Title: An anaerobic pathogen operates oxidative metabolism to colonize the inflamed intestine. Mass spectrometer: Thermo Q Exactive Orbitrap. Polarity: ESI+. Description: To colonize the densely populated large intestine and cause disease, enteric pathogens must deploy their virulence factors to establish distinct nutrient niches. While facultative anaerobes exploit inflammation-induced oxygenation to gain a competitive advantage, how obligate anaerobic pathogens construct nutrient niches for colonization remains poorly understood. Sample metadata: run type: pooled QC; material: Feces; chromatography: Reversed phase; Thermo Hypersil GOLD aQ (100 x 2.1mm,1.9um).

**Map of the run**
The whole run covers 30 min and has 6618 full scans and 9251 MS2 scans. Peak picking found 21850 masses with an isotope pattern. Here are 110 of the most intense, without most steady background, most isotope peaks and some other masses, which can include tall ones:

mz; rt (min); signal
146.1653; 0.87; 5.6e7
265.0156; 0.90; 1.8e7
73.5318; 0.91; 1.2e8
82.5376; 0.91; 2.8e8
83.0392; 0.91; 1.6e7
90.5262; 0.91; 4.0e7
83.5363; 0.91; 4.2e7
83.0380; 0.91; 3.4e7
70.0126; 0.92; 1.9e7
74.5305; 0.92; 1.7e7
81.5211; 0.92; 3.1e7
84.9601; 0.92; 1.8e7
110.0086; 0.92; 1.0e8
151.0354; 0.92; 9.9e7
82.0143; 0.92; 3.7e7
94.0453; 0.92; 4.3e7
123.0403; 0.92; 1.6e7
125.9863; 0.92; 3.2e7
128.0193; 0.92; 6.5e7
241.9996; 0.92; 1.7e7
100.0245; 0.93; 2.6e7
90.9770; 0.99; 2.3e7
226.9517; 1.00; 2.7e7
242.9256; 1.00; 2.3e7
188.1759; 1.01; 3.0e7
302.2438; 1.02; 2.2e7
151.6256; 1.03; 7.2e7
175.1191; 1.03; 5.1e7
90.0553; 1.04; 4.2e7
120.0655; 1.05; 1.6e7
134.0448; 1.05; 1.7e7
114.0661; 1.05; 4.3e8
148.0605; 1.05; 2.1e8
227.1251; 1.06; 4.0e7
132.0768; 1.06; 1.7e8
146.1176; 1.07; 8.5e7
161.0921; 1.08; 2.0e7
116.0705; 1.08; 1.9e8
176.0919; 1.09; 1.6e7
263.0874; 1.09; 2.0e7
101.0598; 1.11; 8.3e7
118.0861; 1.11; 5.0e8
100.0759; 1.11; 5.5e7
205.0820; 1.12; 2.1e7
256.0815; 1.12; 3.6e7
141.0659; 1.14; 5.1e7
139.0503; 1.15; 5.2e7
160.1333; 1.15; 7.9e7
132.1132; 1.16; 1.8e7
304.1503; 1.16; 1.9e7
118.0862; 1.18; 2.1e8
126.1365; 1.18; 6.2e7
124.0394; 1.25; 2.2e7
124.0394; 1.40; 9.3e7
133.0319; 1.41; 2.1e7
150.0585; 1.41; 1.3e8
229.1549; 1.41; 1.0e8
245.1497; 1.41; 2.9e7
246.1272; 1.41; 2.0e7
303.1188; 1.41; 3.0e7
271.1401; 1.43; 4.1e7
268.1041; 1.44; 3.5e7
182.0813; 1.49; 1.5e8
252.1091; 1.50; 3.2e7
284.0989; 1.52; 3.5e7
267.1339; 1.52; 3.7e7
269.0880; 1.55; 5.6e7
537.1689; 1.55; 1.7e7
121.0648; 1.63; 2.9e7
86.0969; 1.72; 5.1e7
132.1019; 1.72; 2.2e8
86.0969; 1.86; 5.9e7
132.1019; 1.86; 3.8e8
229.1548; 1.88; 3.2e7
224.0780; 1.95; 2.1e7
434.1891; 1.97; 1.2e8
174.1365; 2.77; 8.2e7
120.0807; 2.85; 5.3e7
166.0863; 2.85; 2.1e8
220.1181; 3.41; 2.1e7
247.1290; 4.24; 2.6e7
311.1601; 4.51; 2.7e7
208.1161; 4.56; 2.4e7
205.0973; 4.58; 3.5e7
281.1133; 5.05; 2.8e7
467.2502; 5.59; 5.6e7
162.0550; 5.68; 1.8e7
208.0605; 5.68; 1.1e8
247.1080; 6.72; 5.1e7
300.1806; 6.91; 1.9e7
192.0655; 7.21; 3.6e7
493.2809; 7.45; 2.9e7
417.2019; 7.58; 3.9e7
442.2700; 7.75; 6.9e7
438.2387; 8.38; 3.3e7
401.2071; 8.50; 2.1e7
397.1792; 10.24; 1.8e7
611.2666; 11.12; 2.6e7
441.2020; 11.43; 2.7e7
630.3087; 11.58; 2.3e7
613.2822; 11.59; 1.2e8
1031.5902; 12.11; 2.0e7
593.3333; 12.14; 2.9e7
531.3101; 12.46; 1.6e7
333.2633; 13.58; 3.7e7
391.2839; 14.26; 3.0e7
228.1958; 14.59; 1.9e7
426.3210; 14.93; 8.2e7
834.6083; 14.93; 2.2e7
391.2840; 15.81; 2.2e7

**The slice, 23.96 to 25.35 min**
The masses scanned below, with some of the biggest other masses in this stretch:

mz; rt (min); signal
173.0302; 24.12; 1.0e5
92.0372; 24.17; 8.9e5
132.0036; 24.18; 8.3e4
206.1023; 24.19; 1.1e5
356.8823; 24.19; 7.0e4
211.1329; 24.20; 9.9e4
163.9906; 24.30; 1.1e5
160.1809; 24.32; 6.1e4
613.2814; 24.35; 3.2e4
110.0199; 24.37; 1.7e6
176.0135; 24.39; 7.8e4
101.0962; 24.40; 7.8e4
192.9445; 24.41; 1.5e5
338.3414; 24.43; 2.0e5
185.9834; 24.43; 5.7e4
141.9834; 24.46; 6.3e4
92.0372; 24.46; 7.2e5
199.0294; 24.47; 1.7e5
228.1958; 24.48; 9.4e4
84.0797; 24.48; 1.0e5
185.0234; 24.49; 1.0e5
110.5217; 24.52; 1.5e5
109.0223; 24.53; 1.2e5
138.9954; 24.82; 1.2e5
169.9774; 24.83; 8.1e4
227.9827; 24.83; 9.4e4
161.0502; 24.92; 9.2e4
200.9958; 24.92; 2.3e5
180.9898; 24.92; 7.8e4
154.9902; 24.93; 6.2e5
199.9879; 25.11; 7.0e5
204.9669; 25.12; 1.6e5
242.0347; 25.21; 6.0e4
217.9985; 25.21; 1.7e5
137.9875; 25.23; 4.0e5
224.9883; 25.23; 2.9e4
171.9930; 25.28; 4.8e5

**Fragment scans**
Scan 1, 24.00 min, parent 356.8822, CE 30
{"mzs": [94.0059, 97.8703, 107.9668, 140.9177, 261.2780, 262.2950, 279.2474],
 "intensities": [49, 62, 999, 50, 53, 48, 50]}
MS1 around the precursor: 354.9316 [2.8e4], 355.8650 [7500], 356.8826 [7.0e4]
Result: Likely inorganic or metal-containing ion. (p = 0.65)

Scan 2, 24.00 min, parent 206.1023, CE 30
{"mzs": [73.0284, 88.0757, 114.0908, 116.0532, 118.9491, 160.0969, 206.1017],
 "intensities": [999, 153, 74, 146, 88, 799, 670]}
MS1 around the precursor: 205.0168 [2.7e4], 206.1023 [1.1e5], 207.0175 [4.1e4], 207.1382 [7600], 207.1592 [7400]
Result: Likely formula C8H15NO5 ([M+H]+, ion C8H16NO5+). (p = 0.88). Class: Carboxylic acids and derivatives.
Fragment ions: 73.0284 C3H5O2+ (C5H11NO3 lost) | 88.0757 C4H10NO+ (C4H6O4 lost) | 114.0908 C6H12NO+ (C2H4O4 lost) | 160.0969 C7H14NO3+ (CH2O2 lost) | 206.1017 C8H16NO5+ precursor
Ranked candidates for C8H15NO5 [M+H]+: 0.12 O=COCCN(CCO)CCOC=O (in silico) | 0.88 other

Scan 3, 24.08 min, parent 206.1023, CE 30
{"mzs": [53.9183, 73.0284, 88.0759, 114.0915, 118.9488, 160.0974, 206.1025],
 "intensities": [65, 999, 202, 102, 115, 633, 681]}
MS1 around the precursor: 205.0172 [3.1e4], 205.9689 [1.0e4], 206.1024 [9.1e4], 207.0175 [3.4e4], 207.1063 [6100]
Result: Likely formula C8H15NO5 ([M+H]+, ion C8H16NO5+). (p = 0.89). Class: Carboxylic acids and derivatives.
Fragment ions: 73.0284 C3H5O2+ (C5H11NO3 lost) | 88.0759 C4H10NO+ (C4H6O4 lost) | 114.0915 C6H12NO+ (C2H4O4 lost) | 160.0974 C7H14NO3+ (CH2O2 lost) | 206.1025 C8H16NO5+ precursor
Ranked candidates for C8H15NO5 [M+H]+: 0.12 O=COCCN(CCO)CCOC=O (in silico) | 0.88 other

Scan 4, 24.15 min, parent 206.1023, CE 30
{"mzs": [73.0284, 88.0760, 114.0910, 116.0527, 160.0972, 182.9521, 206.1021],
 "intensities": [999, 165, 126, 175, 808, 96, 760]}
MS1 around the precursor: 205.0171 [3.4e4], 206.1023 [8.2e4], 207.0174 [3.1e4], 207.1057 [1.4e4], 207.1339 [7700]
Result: Likely formula C8H15NO5 ([M+H]+, ion C8H16NO5+). (p = 0.88). Class: Carboxylic acids and derivatives.
Fragment ions: 73.0284 C3H5O2+ (C5H11NO3 lost) | 88.0760 C4H10NO+ (C4H6O4 lost) | 114.0910 C6H12NO+ (C2H4O4 lost) | 160.0972 C7H14NO3+ (CH2O2 lost) | 206.1021 C8H16NO5+ precursor
Ranked candidates for C8H15NO5 [M+H]+: 0.12 O=COCCN(CCO)CCOC=O (in silico) | 0.88 other

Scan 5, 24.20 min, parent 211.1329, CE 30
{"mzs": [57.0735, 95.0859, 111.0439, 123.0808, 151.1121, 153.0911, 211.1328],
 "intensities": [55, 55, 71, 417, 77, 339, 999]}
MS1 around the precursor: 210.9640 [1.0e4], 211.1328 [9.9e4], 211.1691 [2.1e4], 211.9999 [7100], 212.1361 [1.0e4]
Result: Ion formula C12H19O3+; adduct and structure open. (p = 1.00).
Fragment ions: 95.0859 C7H11+ (C5H8O3 lost) | 111.0439 C6H7O2+ (C6H12O lost) | 123.0808 C8H11O+ (C4H8O2 lost) | 151.1121 C10H15O+ (C2H4O2 lost) | 153.0911 C9H13O2+ (C3H6O lost) | 211.1328 C12H19O3+ precursor

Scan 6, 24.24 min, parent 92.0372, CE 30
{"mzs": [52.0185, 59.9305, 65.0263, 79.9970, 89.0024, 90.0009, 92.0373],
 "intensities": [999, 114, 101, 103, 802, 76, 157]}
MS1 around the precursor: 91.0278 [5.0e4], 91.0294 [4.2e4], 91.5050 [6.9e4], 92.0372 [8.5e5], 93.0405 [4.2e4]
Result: Mass differences fit HCN to 65.0263. By mass alone: 52.0185 C3H2N+.

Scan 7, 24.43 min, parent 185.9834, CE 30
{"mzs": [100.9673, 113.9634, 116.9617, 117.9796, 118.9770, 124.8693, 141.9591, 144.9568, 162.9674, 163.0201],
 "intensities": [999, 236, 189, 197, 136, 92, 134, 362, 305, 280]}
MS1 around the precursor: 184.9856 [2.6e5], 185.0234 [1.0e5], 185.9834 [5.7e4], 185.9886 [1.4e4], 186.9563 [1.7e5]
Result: Likely inorganic or metal-containing ion. (p = 0.80)

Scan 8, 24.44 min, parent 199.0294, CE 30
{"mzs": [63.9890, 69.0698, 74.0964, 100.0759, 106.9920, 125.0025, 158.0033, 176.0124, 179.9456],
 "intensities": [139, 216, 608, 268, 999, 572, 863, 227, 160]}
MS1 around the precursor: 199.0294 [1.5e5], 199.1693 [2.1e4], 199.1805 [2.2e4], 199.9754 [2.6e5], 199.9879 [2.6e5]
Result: No confident match or formula.

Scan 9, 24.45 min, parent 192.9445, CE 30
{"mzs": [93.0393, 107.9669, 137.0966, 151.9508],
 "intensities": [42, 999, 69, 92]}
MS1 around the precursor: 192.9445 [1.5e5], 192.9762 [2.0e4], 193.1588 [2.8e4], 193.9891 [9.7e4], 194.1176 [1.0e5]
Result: Likely inorganic or metal-containing ion. A better scan would help confirm this. (p = 0.78)

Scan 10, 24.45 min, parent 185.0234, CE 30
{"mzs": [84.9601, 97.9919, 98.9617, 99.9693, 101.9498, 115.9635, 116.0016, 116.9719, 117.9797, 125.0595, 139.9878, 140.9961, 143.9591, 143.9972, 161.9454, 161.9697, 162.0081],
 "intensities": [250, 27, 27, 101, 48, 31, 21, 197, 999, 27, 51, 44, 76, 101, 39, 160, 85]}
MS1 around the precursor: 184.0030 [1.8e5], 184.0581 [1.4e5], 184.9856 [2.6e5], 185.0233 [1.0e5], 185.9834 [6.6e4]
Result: Likely inorganic or metal-containing ion. (p = 0.80) The spectrum may be mixed.

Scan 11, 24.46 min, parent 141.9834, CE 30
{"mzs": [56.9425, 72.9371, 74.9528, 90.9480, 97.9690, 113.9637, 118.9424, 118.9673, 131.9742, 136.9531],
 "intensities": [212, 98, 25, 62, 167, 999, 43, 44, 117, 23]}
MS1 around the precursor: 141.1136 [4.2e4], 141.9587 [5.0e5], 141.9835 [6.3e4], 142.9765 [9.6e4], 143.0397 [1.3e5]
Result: Likely inorganic or metal-containing ion. (p = 0.80) The spectrum may be mixed.

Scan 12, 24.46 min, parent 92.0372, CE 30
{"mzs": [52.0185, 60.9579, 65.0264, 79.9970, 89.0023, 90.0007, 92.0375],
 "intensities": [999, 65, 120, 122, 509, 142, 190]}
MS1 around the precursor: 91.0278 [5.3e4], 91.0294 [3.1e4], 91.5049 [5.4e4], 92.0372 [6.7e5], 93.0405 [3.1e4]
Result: Mass differences fit HCN to 65.0264. By mass alone: 52.0185 C3H2N+.

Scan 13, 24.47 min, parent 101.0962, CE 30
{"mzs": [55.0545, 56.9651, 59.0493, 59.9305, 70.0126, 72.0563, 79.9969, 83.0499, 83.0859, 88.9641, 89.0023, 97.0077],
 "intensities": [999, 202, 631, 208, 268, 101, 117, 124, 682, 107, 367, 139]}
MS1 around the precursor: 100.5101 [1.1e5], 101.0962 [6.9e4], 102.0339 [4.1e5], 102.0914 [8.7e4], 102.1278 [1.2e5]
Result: Likely formula C6H12O ([M+H]+, ion C6H13O+). (p = 0.88) The spectrum may be mixed.
Fragment ions: 55.0545 C4H7+ (C2H6O lost) | 59.0493 C3H7O+ (C3H6 lost) | 83.0859 C6H11+ (H2O lost)
Ranked candidates for C6H12O [M+H]+: 0.34 Methyl isobutyl ketone, CC(=O)CC(C)C | 0.03 3-Hexen-1-ol, CCC=CCCO | 0.03 Ethyl isopropyl ketone, CCC(=O)C(C)C | 0.60 other

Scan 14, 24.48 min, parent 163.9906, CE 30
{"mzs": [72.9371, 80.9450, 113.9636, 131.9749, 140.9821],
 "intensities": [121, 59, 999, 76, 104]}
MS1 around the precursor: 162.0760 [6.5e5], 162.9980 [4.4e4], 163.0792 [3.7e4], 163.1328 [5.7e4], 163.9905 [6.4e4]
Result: Likely inorganic or metal-containing ion. (p = 0.80)

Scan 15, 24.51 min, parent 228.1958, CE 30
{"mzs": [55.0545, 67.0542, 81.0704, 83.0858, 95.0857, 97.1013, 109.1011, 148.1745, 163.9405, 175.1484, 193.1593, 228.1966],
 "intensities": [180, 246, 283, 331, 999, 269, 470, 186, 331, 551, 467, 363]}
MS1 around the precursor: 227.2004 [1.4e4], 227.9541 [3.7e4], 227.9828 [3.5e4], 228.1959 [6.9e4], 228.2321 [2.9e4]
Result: Ion formula C13H26NO2+; adduct and structure open. (p = 1.00).
Fragment ions: 55.0545 C4H7+ (C9H19NO2 lost) | 67.0542 C5H7+ (C8H19NO2 lost) | 81.0704 C6H9+ (C7H17NO2 lost) | 83.0858 C6H11+ (C7H15NO2 lost) | 95.0857 C7H11+ (C6H15NO2 lost) | 97.1013 C7H13+ (C6H13NO2 lost) | 109.1011 C8H13+ (C5H13NO2 lost) | 175.1484 C13H19+ (2 H2O + NH3 lost) | 193.1593 C13H21O+ (H2O + NH3 lost) | 228.1966 C13H26NO2+ precursor

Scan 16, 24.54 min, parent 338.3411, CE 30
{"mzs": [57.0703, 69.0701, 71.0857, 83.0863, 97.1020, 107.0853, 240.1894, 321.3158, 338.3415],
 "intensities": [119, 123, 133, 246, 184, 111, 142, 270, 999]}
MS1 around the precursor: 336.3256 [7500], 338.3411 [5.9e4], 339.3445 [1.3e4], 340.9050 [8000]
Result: Ion formula C22H44NO+; adduct and structure open. (p = 1.00).
Fragment ions: 57.0703 C4H9+ | 69.0701 C5H9+ | 71.0857 C5H11+ | 83.0863 C6H11+ | 97.1020 C7H13+ | 107.0853 C8H11+ | 321.3158 C22H41O+ (NH3 lost) | 338.3415 C22H44NO+ precursor

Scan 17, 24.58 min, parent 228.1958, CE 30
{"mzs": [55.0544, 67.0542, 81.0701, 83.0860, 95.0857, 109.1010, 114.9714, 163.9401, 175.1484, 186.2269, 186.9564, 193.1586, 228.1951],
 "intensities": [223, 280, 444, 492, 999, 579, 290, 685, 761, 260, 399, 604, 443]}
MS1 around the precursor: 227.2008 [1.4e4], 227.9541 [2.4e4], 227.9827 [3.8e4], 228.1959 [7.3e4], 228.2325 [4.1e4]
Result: Ion formula C13H26NO2+; adduct and structure open. (p = 1.00).
Fragment ions: 55.0544 C4H7+ (C9H19NO2 lost) | 67.0542 C5H7+ (C8H19NO2 lost) | 81.0701 C6H9+ (C7H17NO2 lost) | 83.0860 C6H11+ (C7H15NO2 lost) | 95.0857 C7H11+ (C6H15NO2 lost) | 109.1010 C8H13+ (C5H13NO2 lost) | 175.1484 C13H19+ (2 H2O + NH3 lost) | 193.1586 C13H21O+ (H2O + NH3 lost) | 228.1951 C13H26NO2+ precursor

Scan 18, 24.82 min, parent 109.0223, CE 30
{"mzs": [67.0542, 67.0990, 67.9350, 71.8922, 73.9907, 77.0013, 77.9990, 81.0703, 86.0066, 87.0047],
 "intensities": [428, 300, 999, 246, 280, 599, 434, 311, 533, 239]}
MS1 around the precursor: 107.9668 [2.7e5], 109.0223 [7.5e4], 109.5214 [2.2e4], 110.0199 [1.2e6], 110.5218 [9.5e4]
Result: Not annotated. The spectrum may be mixed.

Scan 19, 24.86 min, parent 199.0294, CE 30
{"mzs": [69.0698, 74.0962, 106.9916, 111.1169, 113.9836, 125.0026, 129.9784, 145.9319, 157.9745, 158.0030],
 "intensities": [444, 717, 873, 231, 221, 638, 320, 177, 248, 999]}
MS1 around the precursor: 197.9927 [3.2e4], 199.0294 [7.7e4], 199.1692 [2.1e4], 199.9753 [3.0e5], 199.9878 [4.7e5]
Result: Not annotated.

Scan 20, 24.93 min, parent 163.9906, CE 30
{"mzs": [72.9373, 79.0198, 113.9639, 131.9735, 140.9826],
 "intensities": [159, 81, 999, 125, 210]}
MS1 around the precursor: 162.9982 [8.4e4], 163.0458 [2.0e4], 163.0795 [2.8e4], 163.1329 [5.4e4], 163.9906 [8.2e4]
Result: Likely inorganic or metal-containing ion. (p = 0.80)

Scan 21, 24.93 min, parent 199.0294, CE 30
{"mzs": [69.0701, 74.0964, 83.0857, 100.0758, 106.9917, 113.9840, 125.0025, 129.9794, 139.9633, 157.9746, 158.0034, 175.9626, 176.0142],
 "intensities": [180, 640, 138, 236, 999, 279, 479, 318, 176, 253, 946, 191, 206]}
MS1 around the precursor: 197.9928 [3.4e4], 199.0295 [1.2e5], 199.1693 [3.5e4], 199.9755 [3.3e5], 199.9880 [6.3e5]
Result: Unknown.

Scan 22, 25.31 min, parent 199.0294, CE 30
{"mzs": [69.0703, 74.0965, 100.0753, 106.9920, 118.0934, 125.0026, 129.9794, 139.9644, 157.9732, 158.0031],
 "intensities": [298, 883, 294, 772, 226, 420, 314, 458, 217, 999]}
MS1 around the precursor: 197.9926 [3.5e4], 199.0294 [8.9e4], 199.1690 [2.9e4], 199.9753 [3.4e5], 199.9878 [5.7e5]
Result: No annotation.

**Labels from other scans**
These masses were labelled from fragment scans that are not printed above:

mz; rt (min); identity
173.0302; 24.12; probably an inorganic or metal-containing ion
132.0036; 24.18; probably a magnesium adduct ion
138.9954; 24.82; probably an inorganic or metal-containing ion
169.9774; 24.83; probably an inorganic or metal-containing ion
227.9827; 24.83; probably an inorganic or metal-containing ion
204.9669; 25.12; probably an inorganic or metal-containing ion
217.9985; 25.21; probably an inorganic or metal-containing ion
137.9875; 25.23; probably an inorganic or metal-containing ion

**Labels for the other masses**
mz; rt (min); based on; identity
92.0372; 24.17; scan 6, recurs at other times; no label (perhaps background, or a peak's tail)
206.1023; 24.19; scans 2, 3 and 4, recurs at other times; probably C8H15NO5 [M+H]+ (perhaps background, or a peak's tail)
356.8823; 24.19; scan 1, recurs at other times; probably an inorganic or metal-containing ion (perhaps background, or a peak's tail)
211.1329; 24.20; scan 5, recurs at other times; C12H19O3+ (perhaps background, or a peak's tail)
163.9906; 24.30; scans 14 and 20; probably an inorganic or metal-containing ion
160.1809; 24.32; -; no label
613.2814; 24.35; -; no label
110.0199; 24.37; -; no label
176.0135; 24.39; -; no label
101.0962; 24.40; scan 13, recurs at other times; probably C6H12O [M+H]+ (the spectrum may be mixed) (perhaps background, or a peak's tail)
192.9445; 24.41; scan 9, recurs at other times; probably an inorganic or metal-containing ion (perhaps background, or a peak's tail)
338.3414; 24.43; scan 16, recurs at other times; C22H44NO+ (perhaps background, or a peak's tail)
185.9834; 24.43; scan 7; probably an inorganic or metal-containing ion
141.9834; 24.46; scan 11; probably an inorganic or metal-containing ion
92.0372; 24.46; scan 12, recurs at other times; no label (perhaps background, or a peak's tail)
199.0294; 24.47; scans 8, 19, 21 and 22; no label
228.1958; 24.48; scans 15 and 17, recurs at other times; C13H26NO2+ (perhaps background, or a peak's tail)
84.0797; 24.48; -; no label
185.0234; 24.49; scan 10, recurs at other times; probably an inorganic or metal-containing ion (perhaps background, or a peak's tail)
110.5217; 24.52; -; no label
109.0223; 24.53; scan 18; no label
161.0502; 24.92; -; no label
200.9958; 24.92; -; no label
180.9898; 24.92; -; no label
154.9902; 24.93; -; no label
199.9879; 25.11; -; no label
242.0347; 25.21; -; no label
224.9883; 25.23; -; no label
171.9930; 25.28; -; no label